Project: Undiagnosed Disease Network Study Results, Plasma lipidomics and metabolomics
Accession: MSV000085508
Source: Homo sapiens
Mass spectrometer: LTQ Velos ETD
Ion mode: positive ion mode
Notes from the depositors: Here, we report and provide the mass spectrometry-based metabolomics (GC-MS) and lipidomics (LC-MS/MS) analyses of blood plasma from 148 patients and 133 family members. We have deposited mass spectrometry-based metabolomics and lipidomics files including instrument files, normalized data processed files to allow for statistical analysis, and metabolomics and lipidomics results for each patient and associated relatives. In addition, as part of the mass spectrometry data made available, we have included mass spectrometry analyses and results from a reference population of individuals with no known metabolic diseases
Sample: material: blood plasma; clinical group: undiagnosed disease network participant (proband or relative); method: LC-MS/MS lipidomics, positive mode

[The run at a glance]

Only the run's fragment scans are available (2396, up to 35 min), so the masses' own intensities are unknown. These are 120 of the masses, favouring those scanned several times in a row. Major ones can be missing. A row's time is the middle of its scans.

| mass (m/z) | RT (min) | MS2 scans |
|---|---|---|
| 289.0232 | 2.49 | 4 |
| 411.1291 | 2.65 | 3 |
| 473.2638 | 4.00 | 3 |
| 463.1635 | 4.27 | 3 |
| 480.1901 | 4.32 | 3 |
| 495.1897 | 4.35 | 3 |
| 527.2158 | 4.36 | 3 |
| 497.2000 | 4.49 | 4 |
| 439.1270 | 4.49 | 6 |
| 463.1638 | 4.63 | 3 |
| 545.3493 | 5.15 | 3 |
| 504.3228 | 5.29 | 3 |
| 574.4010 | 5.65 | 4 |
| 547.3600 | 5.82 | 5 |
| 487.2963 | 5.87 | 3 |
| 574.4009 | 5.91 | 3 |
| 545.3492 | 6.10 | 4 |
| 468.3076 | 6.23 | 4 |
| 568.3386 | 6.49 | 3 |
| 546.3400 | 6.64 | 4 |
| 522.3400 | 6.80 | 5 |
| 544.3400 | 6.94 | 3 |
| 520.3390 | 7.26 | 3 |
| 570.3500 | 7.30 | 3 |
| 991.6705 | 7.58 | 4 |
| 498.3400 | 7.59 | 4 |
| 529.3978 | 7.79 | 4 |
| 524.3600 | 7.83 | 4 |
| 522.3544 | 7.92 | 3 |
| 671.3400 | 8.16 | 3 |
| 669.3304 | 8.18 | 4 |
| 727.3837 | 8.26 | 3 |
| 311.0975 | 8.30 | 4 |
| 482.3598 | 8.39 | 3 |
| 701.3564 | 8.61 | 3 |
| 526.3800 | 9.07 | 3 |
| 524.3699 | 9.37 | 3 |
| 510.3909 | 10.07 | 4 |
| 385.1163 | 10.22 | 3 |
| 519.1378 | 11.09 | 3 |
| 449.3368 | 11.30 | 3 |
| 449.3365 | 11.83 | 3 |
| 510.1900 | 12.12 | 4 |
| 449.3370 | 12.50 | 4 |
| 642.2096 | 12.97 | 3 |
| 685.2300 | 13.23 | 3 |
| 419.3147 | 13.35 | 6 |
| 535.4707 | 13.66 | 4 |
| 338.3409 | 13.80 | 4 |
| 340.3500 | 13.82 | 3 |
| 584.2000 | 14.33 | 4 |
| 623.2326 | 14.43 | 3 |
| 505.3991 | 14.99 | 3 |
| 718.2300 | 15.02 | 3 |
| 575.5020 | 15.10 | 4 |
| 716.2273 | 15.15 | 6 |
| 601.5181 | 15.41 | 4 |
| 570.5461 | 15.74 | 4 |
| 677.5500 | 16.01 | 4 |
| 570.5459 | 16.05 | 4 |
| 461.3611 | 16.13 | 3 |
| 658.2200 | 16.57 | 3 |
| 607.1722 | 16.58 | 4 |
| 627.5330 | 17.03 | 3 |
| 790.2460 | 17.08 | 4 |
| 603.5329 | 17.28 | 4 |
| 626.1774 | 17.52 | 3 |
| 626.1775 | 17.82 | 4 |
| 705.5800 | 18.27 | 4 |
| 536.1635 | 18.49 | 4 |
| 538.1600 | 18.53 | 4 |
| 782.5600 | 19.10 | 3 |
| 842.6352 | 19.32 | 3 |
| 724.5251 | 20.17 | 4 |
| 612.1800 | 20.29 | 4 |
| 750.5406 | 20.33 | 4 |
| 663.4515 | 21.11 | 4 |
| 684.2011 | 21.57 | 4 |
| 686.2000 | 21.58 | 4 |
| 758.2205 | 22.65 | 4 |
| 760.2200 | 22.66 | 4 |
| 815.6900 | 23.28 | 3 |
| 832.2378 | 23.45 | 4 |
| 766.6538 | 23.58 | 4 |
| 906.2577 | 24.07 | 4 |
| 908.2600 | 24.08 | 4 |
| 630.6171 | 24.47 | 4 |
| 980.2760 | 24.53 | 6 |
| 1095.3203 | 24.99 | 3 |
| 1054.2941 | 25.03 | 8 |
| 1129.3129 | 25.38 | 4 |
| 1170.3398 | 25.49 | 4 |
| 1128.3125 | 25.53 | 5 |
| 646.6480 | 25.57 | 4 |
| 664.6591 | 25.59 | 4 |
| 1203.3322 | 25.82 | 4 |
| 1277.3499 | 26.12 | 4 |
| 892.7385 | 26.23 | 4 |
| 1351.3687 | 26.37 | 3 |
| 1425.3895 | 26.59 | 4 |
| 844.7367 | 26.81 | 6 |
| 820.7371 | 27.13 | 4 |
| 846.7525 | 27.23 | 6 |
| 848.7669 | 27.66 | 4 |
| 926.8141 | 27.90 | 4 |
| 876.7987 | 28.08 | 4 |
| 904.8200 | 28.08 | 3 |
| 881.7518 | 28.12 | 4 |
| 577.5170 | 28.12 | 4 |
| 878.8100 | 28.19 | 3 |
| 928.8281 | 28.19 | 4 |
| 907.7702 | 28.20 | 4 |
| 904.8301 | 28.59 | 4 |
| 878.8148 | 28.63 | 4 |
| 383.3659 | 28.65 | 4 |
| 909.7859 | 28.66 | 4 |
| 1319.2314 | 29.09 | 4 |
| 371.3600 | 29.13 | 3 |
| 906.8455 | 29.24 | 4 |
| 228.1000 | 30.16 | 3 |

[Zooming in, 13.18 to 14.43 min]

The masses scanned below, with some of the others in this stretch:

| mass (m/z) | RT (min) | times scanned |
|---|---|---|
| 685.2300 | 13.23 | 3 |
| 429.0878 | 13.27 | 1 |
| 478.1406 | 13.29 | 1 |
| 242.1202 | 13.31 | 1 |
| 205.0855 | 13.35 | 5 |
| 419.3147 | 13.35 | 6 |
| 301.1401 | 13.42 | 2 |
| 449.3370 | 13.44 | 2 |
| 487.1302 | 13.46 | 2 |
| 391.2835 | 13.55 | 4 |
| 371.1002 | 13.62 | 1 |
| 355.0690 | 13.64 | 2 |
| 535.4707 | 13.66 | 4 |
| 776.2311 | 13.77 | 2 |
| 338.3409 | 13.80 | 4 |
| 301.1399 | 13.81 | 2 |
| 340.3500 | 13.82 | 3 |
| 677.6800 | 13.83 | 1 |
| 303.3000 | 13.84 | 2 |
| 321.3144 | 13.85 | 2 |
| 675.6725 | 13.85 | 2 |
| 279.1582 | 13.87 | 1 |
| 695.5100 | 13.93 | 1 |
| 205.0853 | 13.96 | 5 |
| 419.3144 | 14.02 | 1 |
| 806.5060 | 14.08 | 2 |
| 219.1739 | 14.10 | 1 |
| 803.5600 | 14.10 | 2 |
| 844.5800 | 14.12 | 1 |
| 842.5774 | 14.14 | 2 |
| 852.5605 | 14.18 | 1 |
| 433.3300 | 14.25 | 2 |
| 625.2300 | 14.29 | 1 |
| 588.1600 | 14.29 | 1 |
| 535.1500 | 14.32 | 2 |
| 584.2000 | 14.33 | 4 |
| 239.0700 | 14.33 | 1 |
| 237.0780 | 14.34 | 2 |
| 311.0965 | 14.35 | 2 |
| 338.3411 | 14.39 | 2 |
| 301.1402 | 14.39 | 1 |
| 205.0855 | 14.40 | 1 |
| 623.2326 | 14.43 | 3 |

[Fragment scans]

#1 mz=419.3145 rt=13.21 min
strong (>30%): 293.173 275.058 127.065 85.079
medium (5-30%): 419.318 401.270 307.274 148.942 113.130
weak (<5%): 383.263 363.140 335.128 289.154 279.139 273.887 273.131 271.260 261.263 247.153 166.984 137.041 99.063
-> Composition C26H43O4+; not identified further. This scan alone may not settle the call. Much of the strong signal is not assigned to this ion.

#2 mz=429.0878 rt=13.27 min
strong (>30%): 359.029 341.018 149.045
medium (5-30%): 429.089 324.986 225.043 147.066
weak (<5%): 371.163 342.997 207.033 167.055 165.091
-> Reads as siloxane background ion. Estimated probability 0.95.

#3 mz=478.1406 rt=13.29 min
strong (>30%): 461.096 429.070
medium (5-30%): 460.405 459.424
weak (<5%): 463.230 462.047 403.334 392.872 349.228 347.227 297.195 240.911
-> Reads as siloxane background ion. This scan alone may not settle the call. Estimated probability 0.93.

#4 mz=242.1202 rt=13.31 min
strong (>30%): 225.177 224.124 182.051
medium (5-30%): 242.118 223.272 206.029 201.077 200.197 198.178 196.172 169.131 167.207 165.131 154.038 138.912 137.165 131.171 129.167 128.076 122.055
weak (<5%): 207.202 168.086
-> Tentative composition C12H20NO2S+. This scan alone may not settle the call. Much of the strong signal is not assigned to this ion.

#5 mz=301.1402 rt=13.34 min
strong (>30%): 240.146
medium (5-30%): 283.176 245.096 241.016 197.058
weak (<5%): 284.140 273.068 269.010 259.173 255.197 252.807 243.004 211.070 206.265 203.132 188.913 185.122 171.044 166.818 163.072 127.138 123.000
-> Composition C16H22NaO4+; not identified further. Another ion of the same compound would help confirm this.

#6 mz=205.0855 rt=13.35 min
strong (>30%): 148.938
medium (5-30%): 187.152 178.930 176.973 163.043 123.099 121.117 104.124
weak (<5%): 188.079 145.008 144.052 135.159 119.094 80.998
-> Tentative composition C12H13O3+. This scan alone may not settle the call. Much of the strong signal is not assigned to this ion.

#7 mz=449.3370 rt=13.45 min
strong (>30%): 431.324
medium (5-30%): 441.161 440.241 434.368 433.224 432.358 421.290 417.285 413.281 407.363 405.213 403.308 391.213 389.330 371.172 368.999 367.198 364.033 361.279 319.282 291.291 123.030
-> Tentative composition C26H45N2O4+. This scan alone may not settle the call.

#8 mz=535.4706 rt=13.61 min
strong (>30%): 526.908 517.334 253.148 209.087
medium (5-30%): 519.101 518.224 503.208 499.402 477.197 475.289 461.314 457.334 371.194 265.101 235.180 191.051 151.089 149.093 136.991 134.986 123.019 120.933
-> Composition C34H63O4+; not identified further. This scan alone may not settle the call. Much of the strong signal is not assigned to this ion.

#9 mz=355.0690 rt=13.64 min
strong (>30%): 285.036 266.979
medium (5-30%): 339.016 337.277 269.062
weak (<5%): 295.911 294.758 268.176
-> Reads as siloxane background ion. This scan alone may not settle the call. Estimated probability 0.93.

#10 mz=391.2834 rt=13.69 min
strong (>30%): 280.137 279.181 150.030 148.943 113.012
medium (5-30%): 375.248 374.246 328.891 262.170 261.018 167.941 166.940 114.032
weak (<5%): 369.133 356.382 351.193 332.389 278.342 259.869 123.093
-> Composition C24H39O4+; not identified further. This scan alone may not settle the call. Much of the strong signal is not assigned to this ion.

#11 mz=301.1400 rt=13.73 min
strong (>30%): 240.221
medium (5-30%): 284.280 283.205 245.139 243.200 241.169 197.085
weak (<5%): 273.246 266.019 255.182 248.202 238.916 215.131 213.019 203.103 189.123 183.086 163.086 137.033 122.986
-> Composition C16H22NaO4+; not identified further. Another ion of the same compound would help confirm this.

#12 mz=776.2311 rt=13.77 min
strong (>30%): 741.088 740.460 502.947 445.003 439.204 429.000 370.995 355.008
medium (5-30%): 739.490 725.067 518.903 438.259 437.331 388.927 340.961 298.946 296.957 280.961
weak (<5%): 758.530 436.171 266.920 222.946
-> Reads as siloxane background ion. This scan alone may not settle the call. Estimated probability 0.93.

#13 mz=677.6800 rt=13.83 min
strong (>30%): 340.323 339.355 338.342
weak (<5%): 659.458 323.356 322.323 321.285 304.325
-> Tentative composition C44H87N2O2+. What was isolated is the M+2 isotope of that ion.

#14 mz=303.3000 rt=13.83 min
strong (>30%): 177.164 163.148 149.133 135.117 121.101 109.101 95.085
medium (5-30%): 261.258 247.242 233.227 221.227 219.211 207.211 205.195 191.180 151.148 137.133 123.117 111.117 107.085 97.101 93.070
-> By mass alone: 97.101 C7H13+, 95.085 C7H11+, 93.070 C7H9+. Formula candidates: C17H39N2O2+, score 0.22. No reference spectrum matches.

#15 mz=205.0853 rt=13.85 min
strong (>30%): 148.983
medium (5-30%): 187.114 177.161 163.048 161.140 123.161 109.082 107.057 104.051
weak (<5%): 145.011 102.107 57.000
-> Composition C12H13O3+; not identified further. Possibly formed in the source. Much of the strong signal is not assigned to this ion.

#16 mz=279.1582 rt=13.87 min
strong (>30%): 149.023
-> Likely formula C16H22O4 ([M+H]+, ion C16H23O4+). Estimated probability 0.77.
Fragment ions:
  m/z 149.023 C8H5O3+
Candidates for C16H22O4 [M+H]+, with the chance of each:
  Dibutyl phthalate, CCCCOC(=O)c1ccccc1C(=O)OCCCC (27%)
  Octyl hydrogen phthalate, CCCCCCCCOC(=O)c1ccccc1C(=O)O (7%)
  Diisobutyl phthalate, CC(C)COC(=O)c1ccccc1C(=O)OCC(C)C (7%)
  other (59%)

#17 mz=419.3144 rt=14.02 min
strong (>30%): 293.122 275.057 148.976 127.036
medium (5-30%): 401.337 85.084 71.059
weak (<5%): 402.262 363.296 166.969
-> Composition C26H43O4+; not identified further. This scan alone may not settle the call. Much of the strong signal is not assigned to this ion.

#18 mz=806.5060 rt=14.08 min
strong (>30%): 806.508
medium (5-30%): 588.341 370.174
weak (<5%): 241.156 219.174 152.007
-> Tentatively CC(C)Cc1cc(Cn2c(=O)n(Cc3cc(CC(C)C)c(O)c(C(C)(C)C)c3)c(=O)n(Cc3cc(CC(C)C)c(O)c(C(C)(C)C)c3)c2=O)cc(C(C)(C)C)c1O or a related isomer (C48H69N3O6, [M+Na]+). Estimated probability 0.51.
Fragment ions:
  m/z 152.007 C3H3N3NaO3+
  m/z 219.174 C15H23O+
  m/z 241.156 C15H22NaO+
  m/z 370.174 C18H25N3NaO4+
  m/z 806.508 C48H69N3NaO6+ (precursor)

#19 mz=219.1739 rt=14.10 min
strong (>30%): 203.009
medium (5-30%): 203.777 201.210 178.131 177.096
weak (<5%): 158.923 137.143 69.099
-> Tentative composition C15H23O+. This scan alone may not settle the call. Much of the strong signal is not assigned to this ion.

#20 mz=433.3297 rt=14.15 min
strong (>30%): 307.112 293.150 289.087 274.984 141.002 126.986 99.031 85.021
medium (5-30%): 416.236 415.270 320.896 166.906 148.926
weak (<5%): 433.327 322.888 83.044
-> Tentative composition C27H45O4+. This scan alone may not settle the call. Much of the strong signal is not assigned to this ion.

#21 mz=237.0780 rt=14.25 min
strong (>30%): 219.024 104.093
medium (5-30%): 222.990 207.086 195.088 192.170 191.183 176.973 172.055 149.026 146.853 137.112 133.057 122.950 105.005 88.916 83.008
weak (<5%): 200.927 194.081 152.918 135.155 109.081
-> Tentative composition C12H14ClN2O+. This scan alone may not settle the call. Much of the strong signal is not assigned to this ion.

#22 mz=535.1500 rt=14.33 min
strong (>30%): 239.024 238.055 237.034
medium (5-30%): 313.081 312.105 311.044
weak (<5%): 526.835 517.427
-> Formula candidates: C28H24FN2O8+, score 0.09. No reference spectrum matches.

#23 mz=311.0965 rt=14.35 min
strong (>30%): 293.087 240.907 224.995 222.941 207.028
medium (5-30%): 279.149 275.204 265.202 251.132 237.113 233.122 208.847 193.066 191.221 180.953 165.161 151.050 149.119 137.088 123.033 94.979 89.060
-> Reads as siloxane background ion. This scan alone may not settle the call. Estimated probability 0.93.

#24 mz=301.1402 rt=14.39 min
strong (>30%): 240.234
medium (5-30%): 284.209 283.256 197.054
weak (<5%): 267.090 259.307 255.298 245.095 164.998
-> Tentative composition C16H22NaO4+. This scan alone may not settle the call.

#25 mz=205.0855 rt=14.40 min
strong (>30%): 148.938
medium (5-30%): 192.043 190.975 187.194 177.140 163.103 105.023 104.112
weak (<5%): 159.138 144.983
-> Tentative composition C12H13O3+. This scan alone may not settle the call. Much of the strong signal is not assigned to this ion.

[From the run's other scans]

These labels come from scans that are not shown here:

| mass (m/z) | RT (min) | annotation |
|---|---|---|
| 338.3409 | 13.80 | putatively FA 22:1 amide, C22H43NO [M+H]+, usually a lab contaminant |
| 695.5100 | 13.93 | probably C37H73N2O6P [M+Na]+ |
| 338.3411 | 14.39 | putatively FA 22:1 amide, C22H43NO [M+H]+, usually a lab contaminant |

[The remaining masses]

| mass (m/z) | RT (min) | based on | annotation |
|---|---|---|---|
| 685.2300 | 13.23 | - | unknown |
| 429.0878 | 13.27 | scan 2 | probably a siloxane background ion |
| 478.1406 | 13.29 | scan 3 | probably a siloxane background ion |
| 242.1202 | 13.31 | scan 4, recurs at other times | tentatively C12H20NO2S+ (the spectrum may be mixed) (perhaps background, or a peak's tail) |
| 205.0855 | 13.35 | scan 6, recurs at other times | tentatively C12H13O3+ (the spectrum may be mixed) (perhaps background, or a peak's tail) |
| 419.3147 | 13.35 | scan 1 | probably C26H43O4+ (the spectrum may be mixed) |
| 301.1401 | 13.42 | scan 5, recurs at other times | probably C16H22NaO4+ (perhaps background, or a peak's tail) |
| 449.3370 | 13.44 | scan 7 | tentatively C26H45N2O4+ |
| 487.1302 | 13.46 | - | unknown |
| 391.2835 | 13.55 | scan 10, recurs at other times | probably C24H39O4+ (the spectrum may be mixed) (perhaps background, or a peak's tail) |
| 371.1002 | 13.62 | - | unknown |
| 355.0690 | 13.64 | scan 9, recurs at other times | probably a siloxane background ion (perhaps background, or a peak's tail) |
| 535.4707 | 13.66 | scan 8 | probably C34H63O4+ (the spectrum may be mixed) |
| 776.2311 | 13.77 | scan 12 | probably a siloxane background ion |
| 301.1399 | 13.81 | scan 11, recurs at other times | probably C16H22NaO4+ (perhaps background, or a peak's tail) |
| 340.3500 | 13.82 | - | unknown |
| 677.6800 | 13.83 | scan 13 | perhaps an isotope peak of C44H87N2O2+ |
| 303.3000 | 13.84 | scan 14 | unknown |
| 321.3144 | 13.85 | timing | probably [M+H-NH3]+ of the molecule that gives 338.3409 (putatively FA 22:1 amide), usually a lab contaminant |
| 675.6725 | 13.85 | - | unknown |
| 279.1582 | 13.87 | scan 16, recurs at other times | probably C16H22O4 [M+H]+ (perhaps background, or a peak's tail) |
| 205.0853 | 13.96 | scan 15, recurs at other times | probably C12H13O3+ (the spectrum may be mixed) (perhaps background, or a peak's tail) |
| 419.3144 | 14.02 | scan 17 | probably C26H43O4+ (the spectrum may be mixed) |
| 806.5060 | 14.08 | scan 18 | tentatively CC(C)Cc1cc(Cn2c(=O)n(Cc3cc(CC(C)C)c(O)c(C(C)(C)C)c3)c(=O)n(Cc3cc(CC(C)C)c(O)c(C(C)(C)C)c3)c2=O)cc(C(C)(C)C)c1O or an isomer, C48H69N3O6 [M+Na]+, usually a lab contaminant |
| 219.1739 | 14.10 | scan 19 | tentatively C15H23O+ (the spectrum may be mixed) |
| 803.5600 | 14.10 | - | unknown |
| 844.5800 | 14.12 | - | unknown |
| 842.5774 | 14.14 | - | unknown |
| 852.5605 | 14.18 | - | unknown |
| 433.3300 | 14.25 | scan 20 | tentatively C27H45O4+ (the spectrum may be mixed) |
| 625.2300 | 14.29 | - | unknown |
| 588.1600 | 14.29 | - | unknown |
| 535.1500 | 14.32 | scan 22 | unknown |
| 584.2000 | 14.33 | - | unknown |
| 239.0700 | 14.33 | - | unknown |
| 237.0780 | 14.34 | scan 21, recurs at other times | tentatively C12H14ClN2O+ (the spectrum may be mixed) (perhaps background, or a peak's tail) |
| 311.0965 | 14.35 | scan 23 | probably a siloxane background ion |
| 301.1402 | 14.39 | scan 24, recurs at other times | tentatively C16H22NaO4+ (perhaps background, or a peak's tail) |
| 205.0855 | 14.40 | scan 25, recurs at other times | tentatively C12H13O3+ (the spectrum may be mixed) (perhaps background, or a peak's tail) |
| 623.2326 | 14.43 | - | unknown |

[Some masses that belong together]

- At 13.80 min, 2 masses probably come from one molecule, putatively FA 22:1 amide (C22H43NO), usually a lab contaminant: 338.3409 [M+H]+ and 321.3144 [M+H-NH3]+.